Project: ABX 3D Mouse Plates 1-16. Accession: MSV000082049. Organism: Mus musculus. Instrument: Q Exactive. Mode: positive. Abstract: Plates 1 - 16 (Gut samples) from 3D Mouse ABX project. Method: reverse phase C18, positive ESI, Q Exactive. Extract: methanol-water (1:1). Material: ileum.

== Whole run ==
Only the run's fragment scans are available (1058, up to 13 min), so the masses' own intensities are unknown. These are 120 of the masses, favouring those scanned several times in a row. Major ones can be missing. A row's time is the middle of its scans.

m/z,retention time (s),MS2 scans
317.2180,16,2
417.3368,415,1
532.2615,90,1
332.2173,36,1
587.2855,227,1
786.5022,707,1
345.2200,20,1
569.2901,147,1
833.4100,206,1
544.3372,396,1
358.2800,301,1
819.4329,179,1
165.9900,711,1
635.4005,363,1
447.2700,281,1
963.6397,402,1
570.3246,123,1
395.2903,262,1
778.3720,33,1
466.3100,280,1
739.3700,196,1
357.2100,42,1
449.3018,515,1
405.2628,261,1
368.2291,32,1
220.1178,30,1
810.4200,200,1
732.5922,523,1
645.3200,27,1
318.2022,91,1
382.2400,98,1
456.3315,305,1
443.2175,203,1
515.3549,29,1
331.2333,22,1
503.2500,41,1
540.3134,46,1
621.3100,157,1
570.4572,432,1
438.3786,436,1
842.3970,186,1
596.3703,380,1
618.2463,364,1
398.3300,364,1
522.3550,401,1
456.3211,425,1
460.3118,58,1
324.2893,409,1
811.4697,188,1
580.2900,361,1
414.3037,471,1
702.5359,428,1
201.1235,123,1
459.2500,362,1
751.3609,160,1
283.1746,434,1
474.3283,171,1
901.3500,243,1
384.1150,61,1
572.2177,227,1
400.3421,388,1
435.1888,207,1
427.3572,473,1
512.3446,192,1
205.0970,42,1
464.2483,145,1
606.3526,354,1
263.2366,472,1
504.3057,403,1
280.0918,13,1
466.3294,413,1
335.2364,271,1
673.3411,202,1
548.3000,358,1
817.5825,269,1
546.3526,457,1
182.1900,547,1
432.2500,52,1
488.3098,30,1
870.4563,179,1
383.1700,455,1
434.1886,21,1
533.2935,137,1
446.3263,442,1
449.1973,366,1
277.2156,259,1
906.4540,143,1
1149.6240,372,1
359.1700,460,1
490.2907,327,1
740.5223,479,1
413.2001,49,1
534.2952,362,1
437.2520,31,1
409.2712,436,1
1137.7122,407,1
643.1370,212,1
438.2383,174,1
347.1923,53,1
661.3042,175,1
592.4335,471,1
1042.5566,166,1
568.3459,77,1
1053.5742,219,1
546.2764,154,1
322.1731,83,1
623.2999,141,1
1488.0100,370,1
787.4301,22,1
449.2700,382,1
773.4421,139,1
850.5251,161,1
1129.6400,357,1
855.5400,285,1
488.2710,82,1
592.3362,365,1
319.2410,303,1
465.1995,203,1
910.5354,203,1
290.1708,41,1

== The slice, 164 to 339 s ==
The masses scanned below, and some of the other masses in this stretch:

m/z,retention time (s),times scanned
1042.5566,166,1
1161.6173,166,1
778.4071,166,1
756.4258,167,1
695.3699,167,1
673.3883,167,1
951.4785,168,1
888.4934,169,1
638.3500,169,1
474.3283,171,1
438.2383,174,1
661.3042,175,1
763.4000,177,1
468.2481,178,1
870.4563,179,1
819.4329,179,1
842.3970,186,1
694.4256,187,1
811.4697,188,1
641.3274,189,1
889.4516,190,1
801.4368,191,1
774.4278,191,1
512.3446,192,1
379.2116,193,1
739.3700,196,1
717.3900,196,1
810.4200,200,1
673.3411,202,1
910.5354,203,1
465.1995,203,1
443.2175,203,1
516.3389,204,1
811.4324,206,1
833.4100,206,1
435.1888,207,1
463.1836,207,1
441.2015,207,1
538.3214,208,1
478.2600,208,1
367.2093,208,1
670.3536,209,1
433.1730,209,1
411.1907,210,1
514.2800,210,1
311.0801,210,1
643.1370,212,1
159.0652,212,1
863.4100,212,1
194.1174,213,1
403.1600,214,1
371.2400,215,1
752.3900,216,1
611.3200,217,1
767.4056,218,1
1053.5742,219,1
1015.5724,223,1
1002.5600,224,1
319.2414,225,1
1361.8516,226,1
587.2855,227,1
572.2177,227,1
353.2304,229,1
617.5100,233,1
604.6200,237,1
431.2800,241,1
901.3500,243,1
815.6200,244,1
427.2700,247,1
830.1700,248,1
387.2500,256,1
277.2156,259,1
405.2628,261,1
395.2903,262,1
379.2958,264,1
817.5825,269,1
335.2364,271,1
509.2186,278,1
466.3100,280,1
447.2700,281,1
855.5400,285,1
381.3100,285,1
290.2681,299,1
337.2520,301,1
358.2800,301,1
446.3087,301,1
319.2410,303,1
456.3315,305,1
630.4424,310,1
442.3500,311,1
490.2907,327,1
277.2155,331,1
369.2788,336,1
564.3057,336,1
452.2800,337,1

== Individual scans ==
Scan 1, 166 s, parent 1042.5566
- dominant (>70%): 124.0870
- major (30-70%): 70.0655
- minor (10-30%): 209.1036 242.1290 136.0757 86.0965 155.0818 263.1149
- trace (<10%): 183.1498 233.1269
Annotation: Low-mass fragments fit 155.0818 C7H11N2O2+, 136.0757 C8H10NO+, 124.0870 C6H10N3+, 86.0965 C5H12N+, 70.0655 C4H8N+. Commonly read as 136.0757 (tyrosine immonium), 86.0965 (leucine or isoleucine immonium), 70.0655 (proline immonium), though other structures fit.

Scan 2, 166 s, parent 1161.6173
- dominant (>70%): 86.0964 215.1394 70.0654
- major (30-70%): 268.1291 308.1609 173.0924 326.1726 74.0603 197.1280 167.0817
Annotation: Best ion formula, uncertain: C50H89N12O17S+. Estimated probability 0.53.
Fragment ions:
- 215.1394 = C10H19N2O3+
- 197.1280 = C10H17N2O2+
- 173.0924 = C7H13N2O3+
- 86.0964 = C5H12N+
- 74.0603 = C3H8NO+
- 70.0654 = C4H8N+

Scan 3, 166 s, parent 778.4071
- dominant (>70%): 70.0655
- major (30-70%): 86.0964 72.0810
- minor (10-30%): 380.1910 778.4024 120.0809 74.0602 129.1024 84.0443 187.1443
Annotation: Low-mass fragments fit 120.0809 C8H10N+, 86.0964 C5H12N+, 84.0443 C4H6NO+, 74.0602 C3H8NO+, 72.0810 C4H10N+, 70.0655 C4H8N+. Commonly read as 120.0809 (phenylalanine immonium), 86.0964 (leucine or isoleucine immonium), 70.0655 (proline immonium), though other structures fit.

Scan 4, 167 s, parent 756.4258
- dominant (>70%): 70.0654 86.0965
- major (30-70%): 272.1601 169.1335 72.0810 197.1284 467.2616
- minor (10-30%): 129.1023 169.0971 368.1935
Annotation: Formula candidates: C37H62N3O13+ 0.09. Low-mass fragments fit 169.1335 C9H17N2O+, 169.0971 C8H13N2O2+, 86.0965 C5H12N+, 72.0810 C4H10N+, 70.0654 C4H8N+. Commonly read as 86.0965 (leucine or isoleucine immonium), 70.0654 (proline immonium), though other structures fit.

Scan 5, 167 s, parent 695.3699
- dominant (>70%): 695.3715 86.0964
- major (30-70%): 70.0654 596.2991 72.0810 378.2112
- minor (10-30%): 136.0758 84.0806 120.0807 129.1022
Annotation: Low-mass fragments fit 136.0758 C8H10NO+, 120.0807 C8H10N+, 86.0964 C5H12N+, 84.0806 C5H10N+, 72.0810 C4H10N+, 70.0654 C4H8N+. Commonly read as 136.0758 (tyrosine immonium), 120.0807 (phenylalanine immonium), 86.0964 (leucine or isoleucine immonium), though other structures fit.

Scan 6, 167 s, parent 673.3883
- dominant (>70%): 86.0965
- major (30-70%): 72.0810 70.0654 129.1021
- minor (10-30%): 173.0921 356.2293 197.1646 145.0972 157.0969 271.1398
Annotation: Low-mass fragments fit 173.0921 C7H13N2O3+, 157.0969 C7H13N2O2+, 145.0972 C6H13N2O2+, 86.0965 C5H12N+, 72.0810 C4H10N+, 70.0654 C4H8N+. Commonly read as 86.0965 (leucine or isoleucine immonium), 70.0654 (proline immonium), though other structures fit.

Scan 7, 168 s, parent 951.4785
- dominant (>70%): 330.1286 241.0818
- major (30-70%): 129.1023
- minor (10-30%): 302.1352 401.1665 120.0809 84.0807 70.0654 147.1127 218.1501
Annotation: Low-mass fragments fit 147.1127 C6H15N2O2+, 120.0809 C8H10N+, 84.0807 C5H10N+, 70.0654 C4H8N+. Commonly read as 120.0809 (phenylalanine immonium), 84.0807 (lysine or pipecolate immonium), 70.0654 (proline immonium), though other structures fit.

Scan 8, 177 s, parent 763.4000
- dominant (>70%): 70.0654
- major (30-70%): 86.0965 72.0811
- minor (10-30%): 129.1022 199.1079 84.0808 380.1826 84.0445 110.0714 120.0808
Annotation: Low-mass fragments fit 120.0808 C8H10N+, 110.0714 C5H8N3+, 86.0965 C5H12N+, 84.0808 C5H10N+, 84.0445 C4H6NO+, 72.0811 C4H10N+, 70.0654 C4H8N+. Commonly read as 86.0965 (leucine or isoleucine immonium), 84.0808 (lysine or pipecolate immonium), 70.0654 (proline immonium), though other structures fit.

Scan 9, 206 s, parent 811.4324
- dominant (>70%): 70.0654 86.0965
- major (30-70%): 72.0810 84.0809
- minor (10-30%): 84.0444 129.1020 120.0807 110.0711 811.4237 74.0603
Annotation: Likely formula C38H60N8O10 ([M+Na]+, ion C38H60N8NaO10+). Another ion of the same compound would help confirm this. Estimated probability 0.90.
Fragment ions:
- 811.4237 = C38H60N8NaO10+ precursor
- 120.0807 = C8H10N+
- 110.0711 = C5H8N3+
- 86.0965 = C5H12N+
- 84.0809 = C5H10N+
- 84.0444 = C4H6NO+
- 74.0603 = C3H8NO+
- 72.0810 = C4H10N+
- 70.0654 = C4H8N+

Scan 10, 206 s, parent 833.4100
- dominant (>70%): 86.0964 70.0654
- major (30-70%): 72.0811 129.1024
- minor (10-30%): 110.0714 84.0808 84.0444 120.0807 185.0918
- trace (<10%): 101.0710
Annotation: Low-mass fragments fit 120.0807 C8H10N+, 110.0714 C5H8N3+, 101.0710 C4H9N2O+, 86.0964 C5H12N+, 84.0808 C5H10N+, 84.0444 C4H6NO+, 72.0811 C4H10N+, 70.0654 C4H8N+. Commonly read as 110.0714 (histidine immonium), 86.0964 (leucine or isoleucine immonium), 84.0808 (lysine or pipecolate immonium), though other structures fit.

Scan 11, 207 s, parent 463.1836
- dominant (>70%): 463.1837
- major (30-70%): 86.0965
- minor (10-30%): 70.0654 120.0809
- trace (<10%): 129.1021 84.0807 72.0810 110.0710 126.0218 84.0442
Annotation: Tentatively Diferuloyl putrescine, COc1cc(C=CC(=O)NCCCCNC(=O)C=Cc2ccc(O)c(OC)c2)ccc1O (C24H28N2O6, [M+Na]+). Estimated probability 0.66.
Possible structures for C24H28N2O6 [M+Na]+ (probability):
- Diferuloyl putrescine, COc1cc(C=CC(=O)NCCCCNC(=O)C=Cc2ccc(O)c(OC)c2)ccc1O, p=66%
- COc1ccc(C=CC(=O)NCCCCNC(=O)C=Cc2ccc(OC)c(O)c2)cc1O, p=5%
- something else, p=29%
Fragment ions:
- 463.1837 = C24H28N2NaO6+ precursor
- 120.0809 = C8H10N+
- 86.0965 = C5H12N+
- 84.0807 = C5H10N+
- 84.0442 = C4H6NO+
- 72.0810 = C4H10N+
- 70.0654 = C4H8N+

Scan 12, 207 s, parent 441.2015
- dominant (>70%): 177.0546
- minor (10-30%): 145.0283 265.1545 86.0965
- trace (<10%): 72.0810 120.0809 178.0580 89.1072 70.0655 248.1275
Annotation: Elutes with scan 11, and together they fit one molecule, C24H28N2O6, as [M+Na]+ there and [M+H]+ here. [M+H]+ of C24H28N2O6. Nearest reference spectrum Diferuloyl putrescine, COc1cc(C=CC(=O)NCCCCNC(=O)C=Cc2ccc(O)c(OC)c2)ccc1O; the fit is partial, so an isomer is as likely.
Fragment ions:
- 265.1545 = C14H21N2O3+
- 248.1275 = C14H18NO3+
- 177.0546 = C10H9O3+
- 145.0283 = C9H5O2+

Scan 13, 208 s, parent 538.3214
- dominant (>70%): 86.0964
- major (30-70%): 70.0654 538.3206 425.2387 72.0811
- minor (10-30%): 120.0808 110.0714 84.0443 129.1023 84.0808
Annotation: Likely formula C24H45N5O7 ([M+Na]+, ion C24H45N5NaO7+). Another ion of the same compound would help confirm this. Estimated probability 0.72.
Fragment ions:
- 538.3206 = C24H45N5NaO7+ precursor
- 425.2387 = C20H33N4O6+
- 120.0808 = C8H10N+
- 110.0714 = C5H8N3+
- 86.0964 = C5H12N+
- 84.0808 = C5H10N+
- 84.0443 = C4H6NO+
- 72.0811 = C4H10N+
- 70.0654 = C4H8N+

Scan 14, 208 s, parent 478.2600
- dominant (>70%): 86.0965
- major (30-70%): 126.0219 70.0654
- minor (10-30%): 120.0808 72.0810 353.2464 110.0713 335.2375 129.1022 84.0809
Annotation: Best ion formula, uncertain: C26H40NO5S+. Estimated probability 0.86. Class: Steroids and steroid derivatives.
Fragment ions:
- 353.2464 = C24H33O2+
- 335.2375 = C24H31O+
- 126.0219 = C2H8NO3S+
- 120.0808 = C8H10N+
- 86.0965 = C5H12N+
- 84.0809 = C5H10N+
- 72.0810 = C4H10N+
- 70.0654 = C4H8N+

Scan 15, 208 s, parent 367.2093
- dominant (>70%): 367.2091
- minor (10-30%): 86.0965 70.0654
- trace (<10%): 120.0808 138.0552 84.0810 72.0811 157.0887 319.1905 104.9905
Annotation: Low-mass fragments fit 138.0552 C7H8NO2+, 120.0808 C8H10N+, 86.0965 C5H12N+, 84.0810 C5H10N+, 72.0811 C4H10N+, 70.0654 C4H8N+. Commonly read as 120.0808 (phenylalanine immonium), 86.0965 (leucine or isoleucine immonium), 84.0810 (lysine or pipecolate immonium), though other structures fit.

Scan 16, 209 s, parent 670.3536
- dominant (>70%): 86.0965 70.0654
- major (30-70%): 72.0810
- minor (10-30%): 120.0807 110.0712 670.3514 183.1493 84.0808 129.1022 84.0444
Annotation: Formula candidates: C32H52N3O12+ 0.11. Low-mass fragments fit 120.0807 C8H10N+, 110.0712 C5H8N3+, 86.0965 C5H12N+, 84.0808 C5H10N+, 84.0444 C4H6NO+, 72.0810 C4H10N+, 70.0654 C4H8N+. Commonly read as 120.0807 (phenylalanine immonium), 110.0712 (histidine immonium), 86.0965 (leucine or isoleucine immonium), though other structures fit.

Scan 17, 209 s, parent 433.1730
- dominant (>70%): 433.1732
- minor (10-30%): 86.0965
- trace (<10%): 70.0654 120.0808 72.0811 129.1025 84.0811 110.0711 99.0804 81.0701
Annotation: Best ion formula, uncertain: C23H26N2NaO5+. Estimated probability 0.70.
Fragment ions:
- 433.1732 = C23H26N2NaO5+ precursor
- 120.0808 = C8H10N+
- 99.0804 = C6H11O+
- 86.0965 = C5H12N+
- 84.0811 = C5H10N+
- 81.0701 = C6H9+
- 72.0811 = C4H10N+
- 70.0654 = C4H8N+

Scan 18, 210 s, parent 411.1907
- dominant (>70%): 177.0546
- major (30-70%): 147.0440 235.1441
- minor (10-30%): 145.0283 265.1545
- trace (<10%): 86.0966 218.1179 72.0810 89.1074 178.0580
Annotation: Likely COc1cc(C=CC(=O)NCCCCNC(=O)C=Cc2ccc(O)cc2)ccc1O (C23H26N2O5, [M+H]+). Estimated probability 0.71.
Possible structures for C23H26N2O5 [M+H]+ (probability):
- COc1cc(C=CC(=O)NCCCCNC(=O)C=Cc2ccc(O)cc2)ccc1O, p=71%
- Coumaroyl feruloylputrescine, COc1cc(C=CC(=O)N(CCCCN)C(=O)C=Cc2ccc(O)cc2)ccc1O, p=4%
- something else, p=25%
Fragment ions:
- 265.1545 = C14H21N2O3+
- 235.1441 = C13H19N2O2+ (piece *NCCCCNC(=O)C=Cc1ccc(O)cc1)
- 218.1179 = C13H16NO2+ (piece *CCCCNC(=O)C=Cc1ccc(O)cc1)
- 177.0546 = C10H9O3+ feruloyl acylium
- 147.0440 = C9H7O2+ coumaroyl acylium
- 145.0283 = C9H5O2+
- 89.1074 = C4H13N2+
- 86.0966 = C5H12N+
- 72.0810 = C4H10N+

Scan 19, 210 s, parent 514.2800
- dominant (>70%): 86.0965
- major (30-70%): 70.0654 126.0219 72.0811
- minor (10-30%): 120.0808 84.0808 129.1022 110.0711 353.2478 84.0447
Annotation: Low-mass fragments fit 120.0808 C8H10N+, 110.0711 C5H8N3+, 86.0965 C5H12N+, 84.0808 C5H10N+, 84.0447 C4H6NO+, 72.0811 C4H10N+, 70.0654 C4H8N+. Commonly read as 120.0808 (phenylalanine immonium), 110.0711 (histidine immonium), 86.0965 (leucine or isoleucine immonium), though other structures fit.

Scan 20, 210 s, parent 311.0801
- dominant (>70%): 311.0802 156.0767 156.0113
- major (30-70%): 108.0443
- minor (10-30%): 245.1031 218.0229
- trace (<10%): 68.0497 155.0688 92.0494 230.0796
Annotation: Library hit: Sulfadimethoxine; C12H14N4O4S; [M+H]+; COc1cc(NS(=O)(=O)c2ccc(N)cc2)nc(OC)n1. Could also be Sulfadoxine (COc1ncnc(NS(=O)(=O)c2ccc(N)cc2)c1OC).
Fragment ions:
- 311.0802 = C12H15N4O4S+ precursor
- 245.1031 = C12H13N4O2+ loss of H2O2S
- 218.0229 = C6H8N3O4S+ loss of C6H7N
- 156.0767 = C6H10N3O2+
- 156.0113 = C6H6NO2S+
- 108.0443 = C6H6NO+
- 92.0494 = C6H6N+

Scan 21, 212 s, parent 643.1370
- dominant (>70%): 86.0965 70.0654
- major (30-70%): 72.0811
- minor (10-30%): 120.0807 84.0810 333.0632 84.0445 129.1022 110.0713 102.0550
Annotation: Appears at about the same time as scan 20, and the two masses fit one molecule, C12H14N4O4S, as [M+H]+ there and [2M+Na]+ here. Tentatively Sulfadimethoxine, COc1cc(NS(=O)(=O)c2ccc(N)cc2)nc(OC)n1 (C12H14N4O4S, [2M+Na]+). Estimated probability 0.70. Class: Benzene and substituted derivatives. Another ion of the same compound would help confirm this.
Fragment ions:
- 120.0807 = C8H10N+
- 110.0713 = C5H8N3+
- 102.0550 = C4H8NO2+
- 86.0965 = C5H12N+
- 84.0810 = C5H10N+
- 84.0445 = C4H6NO+
- 72.0811 = C4H10N+
- 70.0654 = C4H8N+

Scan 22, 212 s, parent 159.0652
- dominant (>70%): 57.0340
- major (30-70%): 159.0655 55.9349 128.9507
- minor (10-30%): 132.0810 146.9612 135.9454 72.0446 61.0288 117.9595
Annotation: Best ion formula, uncertain: C7H11O4+.

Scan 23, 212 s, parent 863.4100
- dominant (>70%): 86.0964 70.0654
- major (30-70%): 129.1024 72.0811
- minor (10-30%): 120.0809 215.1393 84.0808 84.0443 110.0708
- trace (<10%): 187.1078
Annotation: Best ion formula, uncertain: C34H59N10O16+. Another ion of the same compound would help confirm this. Estimated probability 0.53.
Fragment ions:
- 215.1393 = C10H19N2O3+
- 187.1078 = C8H15N2O3+
- 120.0809 = C8H10N+
- 110.0708 = C5H8N3+
- 86.0964 = C5H12N+
- 84.0808 = C5H10N+
- 84.0443 = C4H6NO+
- 72.0811 = C4H10N+
- 70.0654 = C4H8N+

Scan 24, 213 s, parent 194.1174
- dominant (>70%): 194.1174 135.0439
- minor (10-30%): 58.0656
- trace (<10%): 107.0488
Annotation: Tentatively (4-carboxyphenyl)methyl-trimethylazanium, C[N+](C)(C)Cc1ccc(C(=O)O)cc1 (C11H16NO2, [M]+). Estimated probability 0.58.
Possible structures for C11H16NO2 [M]+ (probability):
- (4-carboxyphenyl)methyl-trimethylazanium, C[N+](C)(C)Cc1ccc(C(=O)O)cc1, p=58%
- (3-carboxyphenyl)methyl-trimethylazanium, C[N+](C)(C)Cc1cccc(C(=O)O)c1, p=6%
- something else, p=36%
Fragment ions:
- 194.1174 = C11H16NO2+ precursor
- 135.0439 = C8H7O2+ loss of C3H9N
- 107.0488 = C7H7O+ loss of C4H9NO
- 58.0656 = C3H8N+

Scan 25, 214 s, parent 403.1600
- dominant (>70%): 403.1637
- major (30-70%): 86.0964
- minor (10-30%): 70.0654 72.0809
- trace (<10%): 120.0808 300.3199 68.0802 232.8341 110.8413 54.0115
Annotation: Formula candidates: C22H28ClN2OS+ 0.10. Low-mass fragments fit 120.0808 C8H10N+, 86.0964 C5H12N+, 72.0809 C4H10N+, 70.0654 C4H8N+. Commonly read as 120.0808 (phenylalanine immonium), 86.0964 (leucine or isoleucine immonium), 70.0654 (proline immonium), though other structures fit.

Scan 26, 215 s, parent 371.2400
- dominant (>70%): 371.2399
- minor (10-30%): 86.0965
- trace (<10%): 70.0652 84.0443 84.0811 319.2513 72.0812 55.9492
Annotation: Low-mass fragments fit 86.0965 C5H12N+, 84.0811 C5H10N+, 84.0443 C4H6NO+, 72.0812 C4H10N+, 70.0652 C4H8N+. Commonly read as 86.0965 (leucine or isoleucine immonium), 84.0811 (lysine or pipecolate immonium), 84.0443 (glutamate or glutamine fragment), though other structures fit.

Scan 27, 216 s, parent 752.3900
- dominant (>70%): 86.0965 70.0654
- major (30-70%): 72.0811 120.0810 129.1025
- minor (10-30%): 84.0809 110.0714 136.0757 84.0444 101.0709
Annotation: Formula candidates: C44H54N3O8+ 0.11. Low-mass fragments fit 136.0757 C8H10NO+, 120.0810 C8H10N+, 110.0714 C5H8N3+, 101.0709 C4H9N2O+, 86.0965 C5H12N+, 84.0809 C5H10N+, 84.0444 C4H6NO+, 72.0811 C4H10N+, 70.0654 C4H8N+. Commonly read as 136.0757 (tyrosine immonium), 120.0810 (phenylalanine immonium), 110.0714 (histidine immonium), though other structures fit.

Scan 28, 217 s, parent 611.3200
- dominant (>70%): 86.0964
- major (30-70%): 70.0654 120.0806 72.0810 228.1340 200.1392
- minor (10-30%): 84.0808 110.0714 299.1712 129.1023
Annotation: Low-mass fragments fit 120.0806 C8H10N+, 110.0714 C5H8N3+, 86.0964 C5H12N+, 84.0808 C5H10N+, 72.0810 C4H10N+, 70.0654 C4H8N+. Commonly read as 120.0806 (phenylalanine immonium), 110.0714 (histidine immonium), 86.0964 (leucine or isoleucine immonium), though other structures fit.

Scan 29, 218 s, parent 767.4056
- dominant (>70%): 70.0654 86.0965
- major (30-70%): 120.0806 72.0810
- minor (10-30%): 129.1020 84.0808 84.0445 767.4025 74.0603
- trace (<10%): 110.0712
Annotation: Likely formula C36H56N8O9 ([M+Na]+, ion C36H56N8NaO9+). Another ion of the same compound would help confirm this. Estimated probability 0.75.
Fragment ions:
- 767.4025 = C36H56N8NaO9+ precursor
- 120.0806 = C8H10N+
- 110.0712 = C5H8N3+
- 86.0965 = C5H12N+
- 84.0808 = C5H10N+
- 84.0445 = C4H6NO+
- 74.0603 = C3H8NO+
- 72.0810 = C4H10N+
- 70.0654 = C4H8N+

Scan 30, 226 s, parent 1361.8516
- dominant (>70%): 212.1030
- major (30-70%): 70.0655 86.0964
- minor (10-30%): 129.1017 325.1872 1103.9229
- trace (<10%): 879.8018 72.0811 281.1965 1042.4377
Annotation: Low-mass fragments fit 86.0964 C5H12N+, 72.0811 C4H10N+, 70.0655 C4H8N+. Commonly read as 86.0964 (leucine or isoleucine immonium), 70.0655 (proline immonium), though other structures fit.

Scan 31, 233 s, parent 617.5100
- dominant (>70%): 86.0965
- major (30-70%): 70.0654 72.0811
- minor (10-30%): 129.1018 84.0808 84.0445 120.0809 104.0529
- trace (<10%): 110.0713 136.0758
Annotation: Formula candidates: C34H69N2O7+ 0.55. Under C34H69N2O7+: peaks explained: 136.0758 C8H10NO+, 120.0809 C8H10N+, 86.0965 C5H12N+, 84.0808 C5H10N+, 84.0445 C4H6NO+, 72.0811 C4H10N+, 70.0654 C4H8N+.

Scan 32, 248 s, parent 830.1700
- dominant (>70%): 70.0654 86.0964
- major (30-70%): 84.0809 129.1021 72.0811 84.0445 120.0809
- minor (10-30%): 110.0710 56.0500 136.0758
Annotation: Low-mass fragments fit 136.0758 C8H10NO+, 120.0809 C8H10N+, 110.0710 C5H8N3+, 86.0964 C5H12N+, 84.0809 C5H10N+, 84.0445 C4H6NO+, 72.0811 C4H10N+, 70.0654 C4H8N+, 56.0500 C3H6N+. Commonly read as 136.0758 (tyrosine immonium), 120.0809 (phenylalanine immonium), 110.0710 (histidine immonium), though other structures fit.

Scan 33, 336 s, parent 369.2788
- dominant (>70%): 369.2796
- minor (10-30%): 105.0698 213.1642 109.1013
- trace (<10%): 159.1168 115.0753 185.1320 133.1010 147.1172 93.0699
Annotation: Likely formula C25H40O4 ([M+H-2H2O]+, ion C25H37O2+). Estimated probability 0.80. Class: Steroids and steroid derivatives.
Fragment ions:
- 369.2796 = C25H37O2+ precursor
- 213.1642 = C16H21+
- 185.1320 = C14H17+
- 159.1168 = C12H15+
- 147.1172 = C11H15+
- 133.1010 = C10H13+
- 115.0753 = C6H11O2+
- 109.1013 = C8H13+
- 105.0698 = C8H9+
- 93.0699 = C7H9+

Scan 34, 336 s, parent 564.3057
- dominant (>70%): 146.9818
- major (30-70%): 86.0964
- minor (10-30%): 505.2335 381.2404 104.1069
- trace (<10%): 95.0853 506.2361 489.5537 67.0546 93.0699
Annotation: Probably LPC 20:5, C28H48NO7P, as [M+Na]+. A better scan would help confirm this. Estimated probability 0.75.
Fragment ions:
- 505.2335 = C25H39NaO7P+ loss of C3H9N
- 146.9818 = C2H5NaO4P+
- 104.1069 = C5H14NO+
- 95.0853 = C7H11+
- 93.0699 = C7H9+
- 86.0964 = C5H12N+
- 67.0546 = C5H7+

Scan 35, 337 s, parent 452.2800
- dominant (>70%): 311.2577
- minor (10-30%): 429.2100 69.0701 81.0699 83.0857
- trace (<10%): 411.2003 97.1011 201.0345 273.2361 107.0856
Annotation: Formula candidates: C28H38NO4+ 0.23. Low-mass fragments fit 107.0856 C8H11+, 97.1011 C7H13+, 83.0857 C6H11+, 81.0699 C6H9+, 69.0701 C5H9+.

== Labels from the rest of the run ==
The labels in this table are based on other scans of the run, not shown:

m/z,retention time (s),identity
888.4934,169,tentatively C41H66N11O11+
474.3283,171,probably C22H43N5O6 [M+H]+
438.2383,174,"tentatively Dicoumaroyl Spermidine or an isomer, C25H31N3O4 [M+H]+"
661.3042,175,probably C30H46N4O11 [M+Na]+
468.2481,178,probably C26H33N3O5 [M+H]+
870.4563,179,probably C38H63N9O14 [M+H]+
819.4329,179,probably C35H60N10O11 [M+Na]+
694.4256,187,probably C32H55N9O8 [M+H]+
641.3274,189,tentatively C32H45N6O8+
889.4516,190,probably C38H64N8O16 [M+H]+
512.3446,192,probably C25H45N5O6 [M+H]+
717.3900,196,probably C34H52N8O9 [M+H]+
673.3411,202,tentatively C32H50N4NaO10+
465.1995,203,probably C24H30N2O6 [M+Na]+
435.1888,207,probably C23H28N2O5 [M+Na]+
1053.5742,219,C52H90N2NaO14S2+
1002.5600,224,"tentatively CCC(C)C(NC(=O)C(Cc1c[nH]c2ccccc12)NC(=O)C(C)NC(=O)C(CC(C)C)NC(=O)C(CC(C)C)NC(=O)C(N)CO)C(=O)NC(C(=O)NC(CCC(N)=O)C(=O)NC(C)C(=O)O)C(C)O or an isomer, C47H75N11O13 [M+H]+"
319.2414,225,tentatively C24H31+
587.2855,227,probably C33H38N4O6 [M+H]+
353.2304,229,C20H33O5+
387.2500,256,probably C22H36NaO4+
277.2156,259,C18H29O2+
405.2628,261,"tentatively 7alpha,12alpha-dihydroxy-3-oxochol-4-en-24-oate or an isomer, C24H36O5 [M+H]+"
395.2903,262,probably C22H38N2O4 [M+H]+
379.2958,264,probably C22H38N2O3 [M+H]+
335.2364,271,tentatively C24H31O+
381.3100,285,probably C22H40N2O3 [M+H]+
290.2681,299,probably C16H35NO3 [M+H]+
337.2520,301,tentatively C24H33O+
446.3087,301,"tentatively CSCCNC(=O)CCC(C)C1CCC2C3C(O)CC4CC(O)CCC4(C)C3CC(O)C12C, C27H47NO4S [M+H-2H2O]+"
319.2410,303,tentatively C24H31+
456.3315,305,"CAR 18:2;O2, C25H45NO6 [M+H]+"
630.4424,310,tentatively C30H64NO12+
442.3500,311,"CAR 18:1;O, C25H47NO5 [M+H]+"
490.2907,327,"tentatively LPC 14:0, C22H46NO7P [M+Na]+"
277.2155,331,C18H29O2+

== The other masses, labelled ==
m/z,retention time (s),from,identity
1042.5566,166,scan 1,unknown
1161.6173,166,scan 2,tentatively C50H89N12O17S+
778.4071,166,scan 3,unknown
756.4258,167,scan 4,unknown
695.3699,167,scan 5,unknown
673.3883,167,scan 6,unknown
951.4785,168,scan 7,unknown
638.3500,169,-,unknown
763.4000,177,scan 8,unknown
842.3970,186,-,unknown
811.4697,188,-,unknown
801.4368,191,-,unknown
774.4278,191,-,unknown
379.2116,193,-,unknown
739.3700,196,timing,probably [M+Na]+ of the molecule that gives 717.3900 (C34H52N8O9)
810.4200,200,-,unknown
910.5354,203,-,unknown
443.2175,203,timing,probably [M+H]+ of the molecule that gives 465.1995 (C24H30N2O6)
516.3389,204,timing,probably [M+H]+ of the molecule that gives 538.3214 (C24H45N5O7)
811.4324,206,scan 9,probably C38H60N8O10 [M+Na]+
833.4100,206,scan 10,unknown
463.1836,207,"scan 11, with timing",probably [M+Na]+ of the molecule that gives 441.2015 (tentatively Diferuloyl putrescine or an isomer)
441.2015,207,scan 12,"tentatively Diferuloyl putrescine or an isomer, C24H28N2O6 [M+H]+"
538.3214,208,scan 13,probably C24H45N5O7 [M+Na]+
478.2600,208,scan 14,tentatively C26H40NO5S+
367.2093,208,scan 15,unknown
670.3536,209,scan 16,unknown
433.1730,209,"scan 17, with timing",probably [M+Na]+ of the molecule that gives 411.1907 (C23H26N2O5)
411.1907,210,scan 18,"likely COc1cc(C=CC(=O)NCCCCNC(=O)C=Cc2ccc(O)cc2)ccc1O, C23H26N2O5 [M+H]+"
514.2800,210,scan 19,unknown
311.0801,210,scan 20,"putatively Sulfadimethoxine or an isomer, C12H14N4O4S [M+H]+, often an added standard"
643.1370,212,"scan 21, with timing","probably [2M+Na]+ of the molecule that gives 311.0801 (putatively Sulfadimethoxine or an isomer), often an added standard"
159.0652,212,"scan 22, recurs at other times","tentatively C7H11O4+ (perhaps background, or a peak's tail)"
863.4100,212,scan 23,tentatively C34H59N10O16+
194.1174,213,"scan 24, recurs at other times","tentatively (4-carboxyphenyl)methyl-trimethylazanium, C11H16NO2 [M]+, usually a lab contaminant (perhaps background, or a peak's tail)"
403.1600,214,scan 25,unknown
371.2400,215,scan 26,unknown
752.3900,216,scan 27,unknown
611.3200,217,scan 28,unknown
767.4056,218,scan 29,probably C36H56N8O9 [M+Na]+
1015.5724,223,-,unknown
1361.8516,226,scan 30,unknown
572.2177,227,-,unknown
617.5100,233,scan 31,unknown
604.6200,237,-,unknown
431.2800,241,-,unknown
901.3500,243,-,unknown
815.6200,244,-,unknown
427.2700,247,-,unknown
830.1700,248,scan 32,unknown
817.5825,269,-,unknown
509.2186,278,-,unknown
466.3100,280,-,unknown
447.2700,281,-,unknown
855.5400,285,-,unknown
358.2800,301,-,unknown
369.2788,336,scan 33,probably C25H40O4 [M+H-2H2O]+
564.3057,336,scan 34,"likely LPC 20:5, C28H48NO7P [M+Na]+"
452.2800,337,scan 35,unknown

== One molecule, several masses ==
- At 196 s, 2 masses probably come from one molecule, C34H52N8O9: 717.3900 [M+H]+ and 739.3700 [M+Na]+.
- At 203 s, 2 masses probably come from one molecule, C24H30N2O6: 465.1995 [M+Na]+ and 443.2175 [M+H]+.
- At 207 s, 2 masses probably come from one molecule, tentatively Diferuloyl putrescine or an isomer (C24H28N2O6): 441.2015 [M+H]+ and 463.1836 [M+Na]+.
- At 208 s, 2 masses probably come from one molecule, C24H45N5O7: 538.3214 [M+Na]+ and 516.3389 [M+H]+.
- At 210 s, 2 masses probably come from one molecule, likely COc1cc(C=CC(=O)NCCCCNC(=O)C=Cc2ccc(O)cc2)ccc1O (C23H26N2O5): 411.1907 [M+H]+ and 433.1730 [M+Na]+.
- At 210 s, 2 masses probably come from one molecule, putatively Sulfadimethoxine or an isomer (C12H14N4O4S), often an added standard: 311.0801 [M+H]+ and 643.1370 [2M+Na]+.